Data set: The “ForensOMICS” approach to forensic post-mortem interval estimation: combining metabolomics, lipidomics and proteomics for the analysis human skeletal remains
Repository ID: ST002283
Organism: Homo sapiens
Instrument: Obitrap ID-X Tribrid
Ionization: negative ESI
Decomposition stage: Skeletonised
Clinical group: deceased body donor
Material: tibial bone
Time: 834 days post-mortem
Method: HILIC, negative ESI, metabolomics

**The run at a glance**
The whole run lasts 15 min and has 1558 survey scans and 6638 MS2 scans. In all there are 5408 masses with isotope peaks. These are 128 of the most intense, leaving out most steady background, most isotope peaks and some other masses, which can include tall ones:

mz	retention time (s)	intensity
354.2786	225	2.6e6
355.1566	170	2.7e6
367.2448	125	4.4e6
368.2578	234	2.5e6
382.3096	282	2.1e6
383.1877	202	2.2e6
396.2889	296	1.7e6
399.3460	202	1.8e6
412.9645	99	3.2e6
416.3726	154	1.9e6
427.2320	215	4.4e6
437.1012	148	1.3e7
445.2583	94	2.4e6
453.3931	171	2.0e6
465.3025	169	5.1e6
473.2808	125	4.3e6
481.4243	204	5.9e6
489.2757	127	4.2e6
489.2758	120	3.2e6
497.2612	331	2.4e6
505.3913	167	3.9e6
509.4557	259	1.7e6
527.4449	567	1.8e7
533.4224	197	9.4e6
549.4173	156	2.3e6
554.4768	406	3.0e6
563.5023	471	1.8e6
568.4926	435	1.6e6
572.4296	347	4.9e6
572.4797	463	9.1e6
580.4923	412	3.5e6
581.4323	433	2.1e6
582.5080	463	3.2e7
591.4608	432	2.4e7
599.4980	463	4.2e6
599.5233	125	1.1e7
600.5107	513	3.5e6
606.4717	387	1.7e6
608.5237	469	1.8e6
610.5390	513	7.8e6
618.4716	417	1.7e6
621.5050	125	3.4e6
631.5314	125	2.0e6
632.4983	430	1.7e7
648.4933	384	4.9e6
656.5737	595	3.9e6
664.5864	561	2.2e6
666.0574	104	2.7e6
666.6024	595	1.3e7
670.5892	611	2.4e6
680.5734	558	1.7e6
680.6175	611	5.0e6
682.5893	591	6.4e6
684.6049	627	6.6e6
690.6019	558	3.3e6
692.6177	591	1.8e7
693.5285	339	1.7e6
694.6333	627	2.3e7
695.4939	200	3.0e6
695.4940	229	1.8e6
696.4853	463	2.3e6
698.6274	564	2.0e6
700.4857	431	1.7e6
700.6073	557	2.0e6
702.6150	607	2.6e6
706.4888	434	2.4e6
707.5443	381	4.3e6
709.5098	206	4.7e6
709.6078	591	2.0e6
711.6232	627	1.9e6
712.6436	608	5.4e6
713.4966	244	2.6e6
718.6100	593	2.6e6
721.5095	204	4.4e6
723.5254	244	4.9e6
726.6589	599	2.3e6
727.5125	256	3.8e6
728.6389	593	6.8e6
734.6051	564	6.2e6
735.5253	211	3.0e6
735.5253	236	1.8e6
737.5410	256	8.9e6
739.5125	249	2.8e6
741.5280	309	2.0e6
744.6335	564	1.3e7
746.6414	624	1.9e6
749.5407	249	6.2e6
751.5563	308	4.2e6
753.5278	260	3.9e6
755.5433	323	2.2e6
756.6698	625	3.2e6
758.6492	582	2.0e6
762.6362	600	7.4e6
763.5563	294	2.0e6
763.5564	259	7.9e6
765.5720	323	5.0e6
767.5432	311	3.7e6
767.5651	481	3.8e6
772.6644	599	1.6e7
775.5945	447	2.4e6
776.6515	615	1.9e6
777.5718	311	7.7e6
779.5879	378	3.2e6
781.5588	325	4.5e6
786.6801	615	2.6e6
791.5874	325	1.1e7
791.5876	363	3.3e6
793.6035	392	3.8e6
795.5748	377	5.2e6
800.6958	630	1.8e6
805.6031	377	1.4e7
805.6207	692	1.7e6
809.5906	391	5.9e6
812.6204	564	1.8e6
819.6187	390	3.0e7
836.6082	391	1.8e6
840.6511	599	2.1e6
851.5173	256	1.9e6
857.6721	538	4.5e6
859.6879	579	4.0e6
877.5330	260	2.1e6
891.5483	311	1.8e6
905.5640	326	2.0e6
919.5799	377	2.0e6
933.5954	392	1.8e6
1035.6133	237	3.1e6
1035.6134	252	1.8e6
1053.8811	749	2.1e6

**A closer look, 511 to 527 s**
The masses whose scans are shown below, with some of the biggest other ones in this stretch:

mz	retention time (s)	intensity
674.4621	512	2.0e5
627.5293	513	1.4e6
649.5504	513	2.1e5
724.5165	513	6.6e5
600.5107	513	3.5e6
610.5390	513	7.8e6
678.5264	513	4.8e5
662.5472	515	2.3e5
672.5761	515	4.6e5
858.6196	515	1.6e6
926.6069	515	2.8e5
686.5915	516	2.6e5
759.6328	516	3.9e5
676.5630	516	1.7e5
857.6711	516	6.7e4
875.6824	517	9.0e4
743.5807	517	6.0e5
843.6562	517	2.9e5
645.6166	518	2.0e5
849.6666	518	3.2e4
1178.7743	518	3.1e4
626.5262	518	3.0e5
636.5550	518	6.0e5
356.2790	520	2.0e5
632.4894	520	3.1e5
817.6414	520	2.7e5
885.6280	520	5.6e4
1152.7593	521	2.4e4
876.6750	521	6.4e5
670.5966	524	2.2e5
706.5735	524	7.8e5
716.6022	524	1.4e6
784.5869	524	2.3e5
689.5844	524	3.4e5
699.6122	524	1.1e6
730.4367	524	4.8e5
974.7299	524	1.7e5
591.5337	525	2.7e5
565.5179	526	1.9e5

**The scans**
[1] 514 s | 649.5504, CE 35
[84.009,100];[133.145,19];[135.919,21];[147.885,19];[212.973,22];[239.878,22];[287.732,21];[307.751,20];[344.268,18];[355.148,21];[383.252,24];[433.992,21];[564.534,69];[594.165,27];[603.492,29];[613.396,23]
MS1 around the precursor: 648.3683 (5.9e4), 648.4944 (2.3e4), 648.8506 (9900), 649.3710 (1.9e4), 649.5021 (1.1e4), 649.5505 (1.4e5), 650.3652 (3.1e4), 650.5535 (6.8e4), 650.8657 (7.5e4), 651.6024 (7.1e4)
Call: No confident formula. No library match.

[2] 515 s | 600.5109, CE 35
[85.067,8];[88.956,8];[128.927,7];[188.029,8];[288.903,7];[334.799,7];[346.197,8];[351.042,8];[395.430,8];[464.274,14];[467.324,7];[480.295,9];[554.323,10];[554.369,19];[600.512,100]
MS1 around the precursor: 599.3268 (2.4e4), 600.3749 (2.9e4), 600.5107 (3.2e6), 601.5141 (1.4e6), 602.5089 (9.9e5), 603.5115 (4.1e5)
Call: Best ion formula, uncertain: C36H71ClNO3-. Another ion of the same compound would help confirm this.

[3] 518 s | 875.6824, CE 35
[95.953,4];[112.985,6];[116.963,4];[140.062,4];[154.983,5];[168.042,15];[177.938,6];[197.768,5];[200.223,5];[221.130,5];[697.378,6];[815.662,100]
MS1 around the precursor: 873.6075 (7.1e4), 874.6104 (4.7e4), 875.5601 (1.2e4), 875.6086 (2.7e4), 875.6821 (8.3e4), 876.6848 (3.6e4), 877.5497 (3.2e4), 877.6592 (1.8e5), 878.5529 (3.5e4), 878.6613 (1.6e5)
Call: Tentatively the lipid SM 42:1;O3 (C47H95N2O7P, [M+HCOO]-).
Peak assignments:
  168.042: C4H11NO4P-
  815.662: C46H92N2O7P- (loss of C2H4O2)

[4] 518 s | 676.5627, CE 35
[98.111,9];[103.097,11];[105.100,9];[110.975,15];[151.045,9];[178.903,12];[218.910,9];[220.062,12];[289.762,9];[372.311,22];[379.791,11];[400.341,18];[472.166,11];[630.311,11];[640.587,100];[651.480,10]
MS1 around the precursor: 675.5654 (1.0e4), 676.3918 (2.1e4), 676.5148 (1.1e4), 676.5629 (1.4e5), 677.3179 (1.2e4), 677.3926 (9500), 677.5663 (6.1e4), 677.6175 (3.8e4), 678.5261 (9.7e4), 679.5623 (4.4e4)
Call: Mass differences fit HCl to 640.587. Formula candidates: C39H79ClNO5- 0.24. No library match.

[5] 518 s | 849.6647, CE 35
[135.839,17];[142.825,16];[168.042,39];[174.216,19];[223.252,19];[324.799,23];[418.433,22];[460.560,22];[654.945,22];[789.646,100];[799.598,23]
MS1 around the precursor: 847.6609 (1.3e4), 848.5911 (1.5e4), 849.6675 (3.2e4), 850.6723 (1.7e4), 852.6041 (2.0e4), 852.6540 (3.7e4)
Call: Best ion formula, uncertain: C46H94N2O9P-. This scan alone may not settle the call. Much of the strong signal is not assigned to this ion.

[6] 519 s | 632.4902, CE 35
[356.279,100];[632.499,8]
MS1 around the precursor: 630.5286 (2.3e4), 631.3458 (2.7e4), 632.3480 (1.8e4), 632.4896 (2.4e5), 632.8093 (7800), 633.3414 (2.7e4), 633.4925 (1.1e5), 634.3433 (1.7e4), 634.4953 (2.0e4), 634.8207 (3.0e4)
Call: Formula candidates: C38H66NO6- 0.65. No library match.

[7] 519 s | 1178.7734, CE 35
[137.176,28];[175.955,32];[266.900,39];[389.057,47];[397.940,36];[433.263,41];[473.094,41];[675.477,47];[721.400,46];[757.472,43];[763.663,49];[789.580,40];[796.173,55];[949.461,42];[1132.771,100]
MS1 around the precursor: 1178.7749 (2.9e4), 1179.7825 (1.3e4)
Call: Likely formula C60H111NO18 ([M+HCOO]-, ion C61H112NO20-). This scan alone may not settle the call.
Candidates for C60H111NO18 [M+HCOO]-, with the chance of each:
  CCCCCCCCC=CCCCCCCCCCCCCCC(=O)NC(COC1OC(CO)C(OC2OC(CO)C(OC3OC(CO)C(O)C(O)C3O)C(O)C2O)C(O)C1O)C(O)C=CCCCCCCCCCCCCC: 0.10
  CCCCCCCC=CCCCCCCCC(=O)NC(COC1OC(CO)C(OC2OC(CO)C(OC3OC(CO)C(O)C(O)C3O)C(O)C2O)C(O)C1O)C(O)C=CCCCCCCCCCCCCCCCCCCCC: 0.05
  CCCCCCCCCC=CCCCCCCCC(=O)NC(COC1OC(CO)C(OC2OC(CO)C(OC3OC(CO)C(O)C(O)C3O)C(O)C2O)C(O)C1O)C(O)C=CCCCCCCCCCCCCCCCCCC: 0.04
  CCCCCCCCC=CCCCCCCCC(=O)NC(COC1OC(CO)C(OC2OC(CO)C(OC3OC(CO)C(O)C(O)C3O)C(O)C2O)C(O)C1O)C(O)C=CCCCCCCCCCCCCCCCCCCC: 0.04
  CCCCCCCCC=CCCCCCCCCCC(=O)NC(COC1OC(CO)C(OC2OC(CO)C(OC3OC(CO)C(O)C(O)C3O)C(O)C2O)C(O)C1O)C(O)C=CCCCCCCCCCCCCCCCCC: 0.03
  not listed: 0.74
Peak assignments:
  675.477: C40H67O8-
  721.400: C35H61O15-
  757.472: C40H69O13-
  763.663: C44H91O9-
  789.580: C47H81O9-
  1132.771: C60H110NO18- (loss of CH2O2)

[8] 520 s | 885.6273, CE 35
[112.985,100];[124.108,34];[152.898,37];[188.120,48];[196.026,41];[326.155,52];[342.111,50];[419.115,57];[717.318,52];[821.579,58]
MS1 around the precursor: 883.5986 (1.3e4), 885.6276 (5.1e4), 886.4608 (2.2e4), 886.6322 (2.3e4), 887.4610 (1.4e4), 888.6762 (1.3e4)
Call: Best ion formula, uncertain: C46H91N2NaO10P-. Another ion of the same compound would help confirm this.
Peak assignments:
  112.985: C2H2NaO4-
  196.026: C8H6NO5-

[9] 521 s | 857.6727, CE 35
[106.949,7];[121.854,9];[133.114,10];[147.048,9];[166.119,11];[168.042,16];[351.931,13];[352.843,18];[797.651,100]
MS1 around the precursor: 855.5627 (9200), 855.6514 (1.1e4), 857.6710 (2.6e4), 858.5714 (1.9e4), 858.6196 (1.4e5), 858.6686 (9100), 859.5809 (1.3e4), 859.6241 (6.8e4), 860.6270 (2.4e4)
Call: sphingomyelin; SM 42:2;O2; C47H93N2O6P; [M+HCOO]-.
Peak assignments:
  168.042: C4H11NO4P-
  797.651: C46H90N2O6P- (loss of C2H4O2)

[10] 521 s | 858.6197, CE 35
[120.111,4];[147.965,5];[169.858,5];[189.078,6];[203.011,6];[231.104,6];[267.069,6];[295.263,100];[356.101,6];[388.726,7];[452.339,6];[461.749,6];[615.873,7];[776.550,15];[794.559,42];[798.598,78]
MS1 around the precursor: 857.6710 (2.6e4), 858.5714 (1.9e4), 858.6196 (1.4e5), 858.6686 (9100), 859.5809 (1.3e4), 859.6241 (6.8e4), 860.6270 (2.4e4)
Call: The fragments point to phosphatidylcholine: PC 19:1_19:1, C46H88NO8P, [M+HCOO]-.
Peak assignments:
  203.011: C7H8O5P-
  231.104: C14H15O3-
  295.263: C19H35O2-
  776.550: C45H79NO7P-
  798.598: C45H85NO8P- (loss of C2H4O2)

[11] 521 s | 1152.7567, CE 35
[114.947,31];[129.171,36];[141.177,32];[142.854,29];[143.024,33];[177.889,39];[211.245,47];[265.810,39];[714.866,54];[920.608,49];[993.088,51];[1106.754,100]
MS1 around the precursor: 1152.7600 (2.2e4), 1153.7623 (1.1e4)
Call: Composition C59H110NO20-; not identified further. This scan alone may not settle the call. Much of the strong signal is not assigned to this ion.

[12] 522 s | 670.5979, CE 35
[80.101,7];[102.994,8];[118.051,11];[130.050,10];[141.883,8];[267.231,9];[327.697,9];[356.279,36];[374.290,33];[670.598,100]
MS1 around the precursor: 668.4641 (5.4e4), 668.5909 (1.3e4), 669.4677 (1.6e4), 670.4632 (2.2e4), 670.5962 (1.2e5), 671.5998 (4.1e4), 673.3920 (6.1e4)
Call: Tentatively the lipid Cer 40:0;O5 (C40H81NO6, [M-H]-). This scan alone may not settle the call.
Peak assignments:
  118.051: C4H8NO3-
  130.050: C5H8NO3-
  267.231: C17H31O2-
  356.279: C20H38NO4-
  374.290: C20H40NO5-
  670.598: C40H80NO6- precursor

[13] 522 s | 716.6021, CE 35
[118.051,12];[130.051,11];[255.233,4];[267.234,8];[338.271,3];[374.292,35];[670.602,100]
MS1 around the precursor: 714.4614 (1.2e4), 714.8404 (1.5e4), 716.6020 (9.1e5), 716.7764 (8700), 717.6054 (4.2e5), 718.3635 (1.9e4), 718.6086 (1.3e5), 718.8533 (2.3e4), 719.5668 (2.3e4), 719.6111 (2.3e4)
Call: Comes out with scan 12, and the two masses fit one molecule, C40H81NO6, as [M-H]- there and [M+HCOO]- here. That would make the ion C41H82NO8-.
Peak assignments:
  118.051: C4H8NO3-
  130.051: C5H8NO3-
  267.234: C17H31O2-
  374.292: C20H40NO5-
  670.602: C40H80NO6- (loss of CH2O2)

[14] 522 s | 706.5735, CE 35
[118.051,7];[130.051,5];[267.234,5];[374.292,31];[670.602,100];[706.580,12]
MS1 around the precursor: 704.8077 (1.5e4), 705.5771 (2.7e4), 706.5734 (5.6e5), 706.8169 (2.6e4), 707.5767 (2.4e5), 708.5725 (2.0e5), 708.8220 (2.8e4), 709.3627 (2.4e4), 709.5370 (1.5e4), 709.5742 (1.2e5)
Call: Appears at about the same time as scan 12, and together they fit one molecule, C40H81NO6, as [M-H]- there and [M+Cl]- here. Tentatively the lipid Cer 40:0;O5 (C40H81NO6, [M+Cl]-). Another ion of the same compound would help confirm this.
Peak assignments:
  118.051: C4H8NO3-
  130.051: C5H8NO3-
  267.234: C17H31O2-
  374.292: C20H40NO5-
  670.602: C40H80NO6- (loss of HCl)
  706.580: C40H81ClNO6- precursor

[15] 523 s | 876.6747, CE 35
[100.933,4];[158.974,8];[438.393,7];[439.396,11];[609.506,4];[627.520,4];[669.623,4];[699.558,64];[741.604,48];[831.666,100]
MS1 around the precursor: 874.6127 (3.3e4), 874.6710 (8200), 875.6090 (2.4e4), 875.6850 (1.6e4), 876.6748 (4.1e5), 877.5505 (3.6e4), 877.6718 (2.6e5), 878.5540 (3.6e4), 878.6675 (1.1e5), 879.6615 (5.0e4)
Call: Composition C48H94NO12-; not identified further. This scan alone may not settle the call.
Peak assignments:
  438.393: C27H52NO3-
  439.396: C31H51O-
  609.506: C37H69O6-
  627.520: C37H71O7-
  741.604: C47H81O6-

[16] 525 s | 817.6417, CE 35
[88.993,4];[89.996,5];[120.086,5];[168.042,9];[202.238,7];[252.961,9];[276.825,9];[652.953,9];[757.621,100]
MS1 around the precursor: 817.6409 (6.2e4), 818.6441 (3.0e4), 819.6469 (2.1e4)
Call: sphingomyelin; SM 39:1;O2; C44H89N2O6P; [M+HCOO]-.
Peak assignments:
  168.042: C4H11NO4P-
  757.621: C43H86N2O6P- (loss of C2H4O2)

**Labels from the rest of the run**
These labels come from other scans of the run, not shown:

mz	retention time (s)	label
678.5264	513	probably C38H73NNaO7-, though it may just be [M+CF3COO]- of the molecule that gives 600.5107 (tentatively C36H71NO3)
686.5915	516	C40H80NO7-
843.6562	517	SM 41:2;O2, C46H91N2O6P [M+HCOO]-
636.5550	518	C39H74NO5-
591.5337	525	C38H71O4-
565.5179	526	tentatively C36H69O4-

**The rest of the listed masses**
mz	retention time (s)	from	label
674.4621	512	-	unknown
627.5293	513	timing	probably [M+NO3]- of the molecule that gives 600.5107 (tentatively C36H71NO3)
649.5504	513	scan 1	unknown
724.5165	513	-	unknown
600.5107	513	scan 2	tentatively C36H71ClNO3-, which with 610.5390 and 627.5293 fits [M+Cl]- of C36H71NO3
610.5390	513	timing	probably [M+HCOO]- of the molecule that gives 600.5107 (tentatively C36H71NO3)
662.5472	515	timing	probably [M+Cl]- of the molecule that gives 686.5915 (C38H77NO5)
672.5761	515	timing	probably [M+HCOO]- of the molecule that gives 686.5915 (C38H77NO5)
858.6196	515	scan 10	PC 19:1_19:1, C46H88NO8P [M+HCOO]-
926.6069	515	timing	probably [M+HCOO+HCOONa]- of the molecule that gives 858.6196 (PC 19:1_19:1)
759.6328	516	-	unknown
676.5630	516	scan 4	unknown
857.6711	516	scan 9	SM 42:2;O2, C47H93N2O6P [M+HCOO]-
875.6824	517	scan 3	tentatively SM 42:1;O3, C47H95N2O7P [M+HCOO]-
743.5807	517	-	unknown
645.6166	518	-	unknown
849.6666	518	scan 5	tentatively C46H94N2O9P- (the spectrum may be mixed)
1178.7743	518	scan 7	probably C60H111NO18 [M+HCOO]-
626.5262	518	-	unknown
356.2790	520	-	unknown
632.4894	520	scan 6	unknown
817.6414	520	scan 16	SM 39:1;O2, C44H89N2O6P [M+HCOO]-
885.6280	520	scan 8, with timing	probably [M+HCOO+HCOONa]- of the molecule that gives 817.6414 (SM 39:1;O2)
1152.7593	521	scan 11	probably C59H110NO20- (the spectrum may be mixed)
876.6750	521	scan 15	probably C48H94NO12-
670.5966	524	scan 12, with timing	probably [M-H]- of the molecule that gives 706.5735 (tentatively Cer 40:0;O5)
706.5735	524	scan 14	tentatively Cer 40:0;O5, C40H81NO6 [M+Cl]-
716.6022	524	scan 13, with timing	probably [M+HCOO]- of the molecule that gives 706.5735 (tentatively Cer 40:0;O5)
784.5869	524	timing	probably [M+CF3COO]- of the molecule that gives 706.5735 (tentatively Cer 40:0;O5)
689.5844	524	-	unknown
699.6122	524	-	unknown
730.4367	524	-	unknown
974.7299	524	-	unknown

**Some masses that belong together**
- At 513 s, 3 masses probably come from one molecule, C36H71NO3: 600.5107 [M+Cl]-, 610.5390 [M+HCOO]- and 627.5293 [M+NO3]-.
- At 515 s, 2 masses probably come from one molecule, PC 19:1_19:1 (C46H88NO8P): 858.6196 [M+HCOO]- and 926.6069 [M+HCOO+HCOONa]-.
- At 516 s, 3 masses probably come from one molecule, C38H77NO5: 686.5915 [M+CH3COO]-, 672.5761 [M+HCOO]- and 662.5472 [M+Cl]-.
- At 520 s, 2 masses probably come from one molecule, SM 39:1;O2 (C44H89N2O6P): 817.6414 [M+HCOO]- and 885.6280 [M+HCOO+HCOONa]-.
- At 524 s, 4 masses probably come from one molecule, tentatively Cer 40:0;O5 (C40H81NO6): 706.5735 [M+Cl]-, 670.5966 [M-H]-, 716.6022 [M+HCOO]- and 784.5869 [M+CF3COO]-.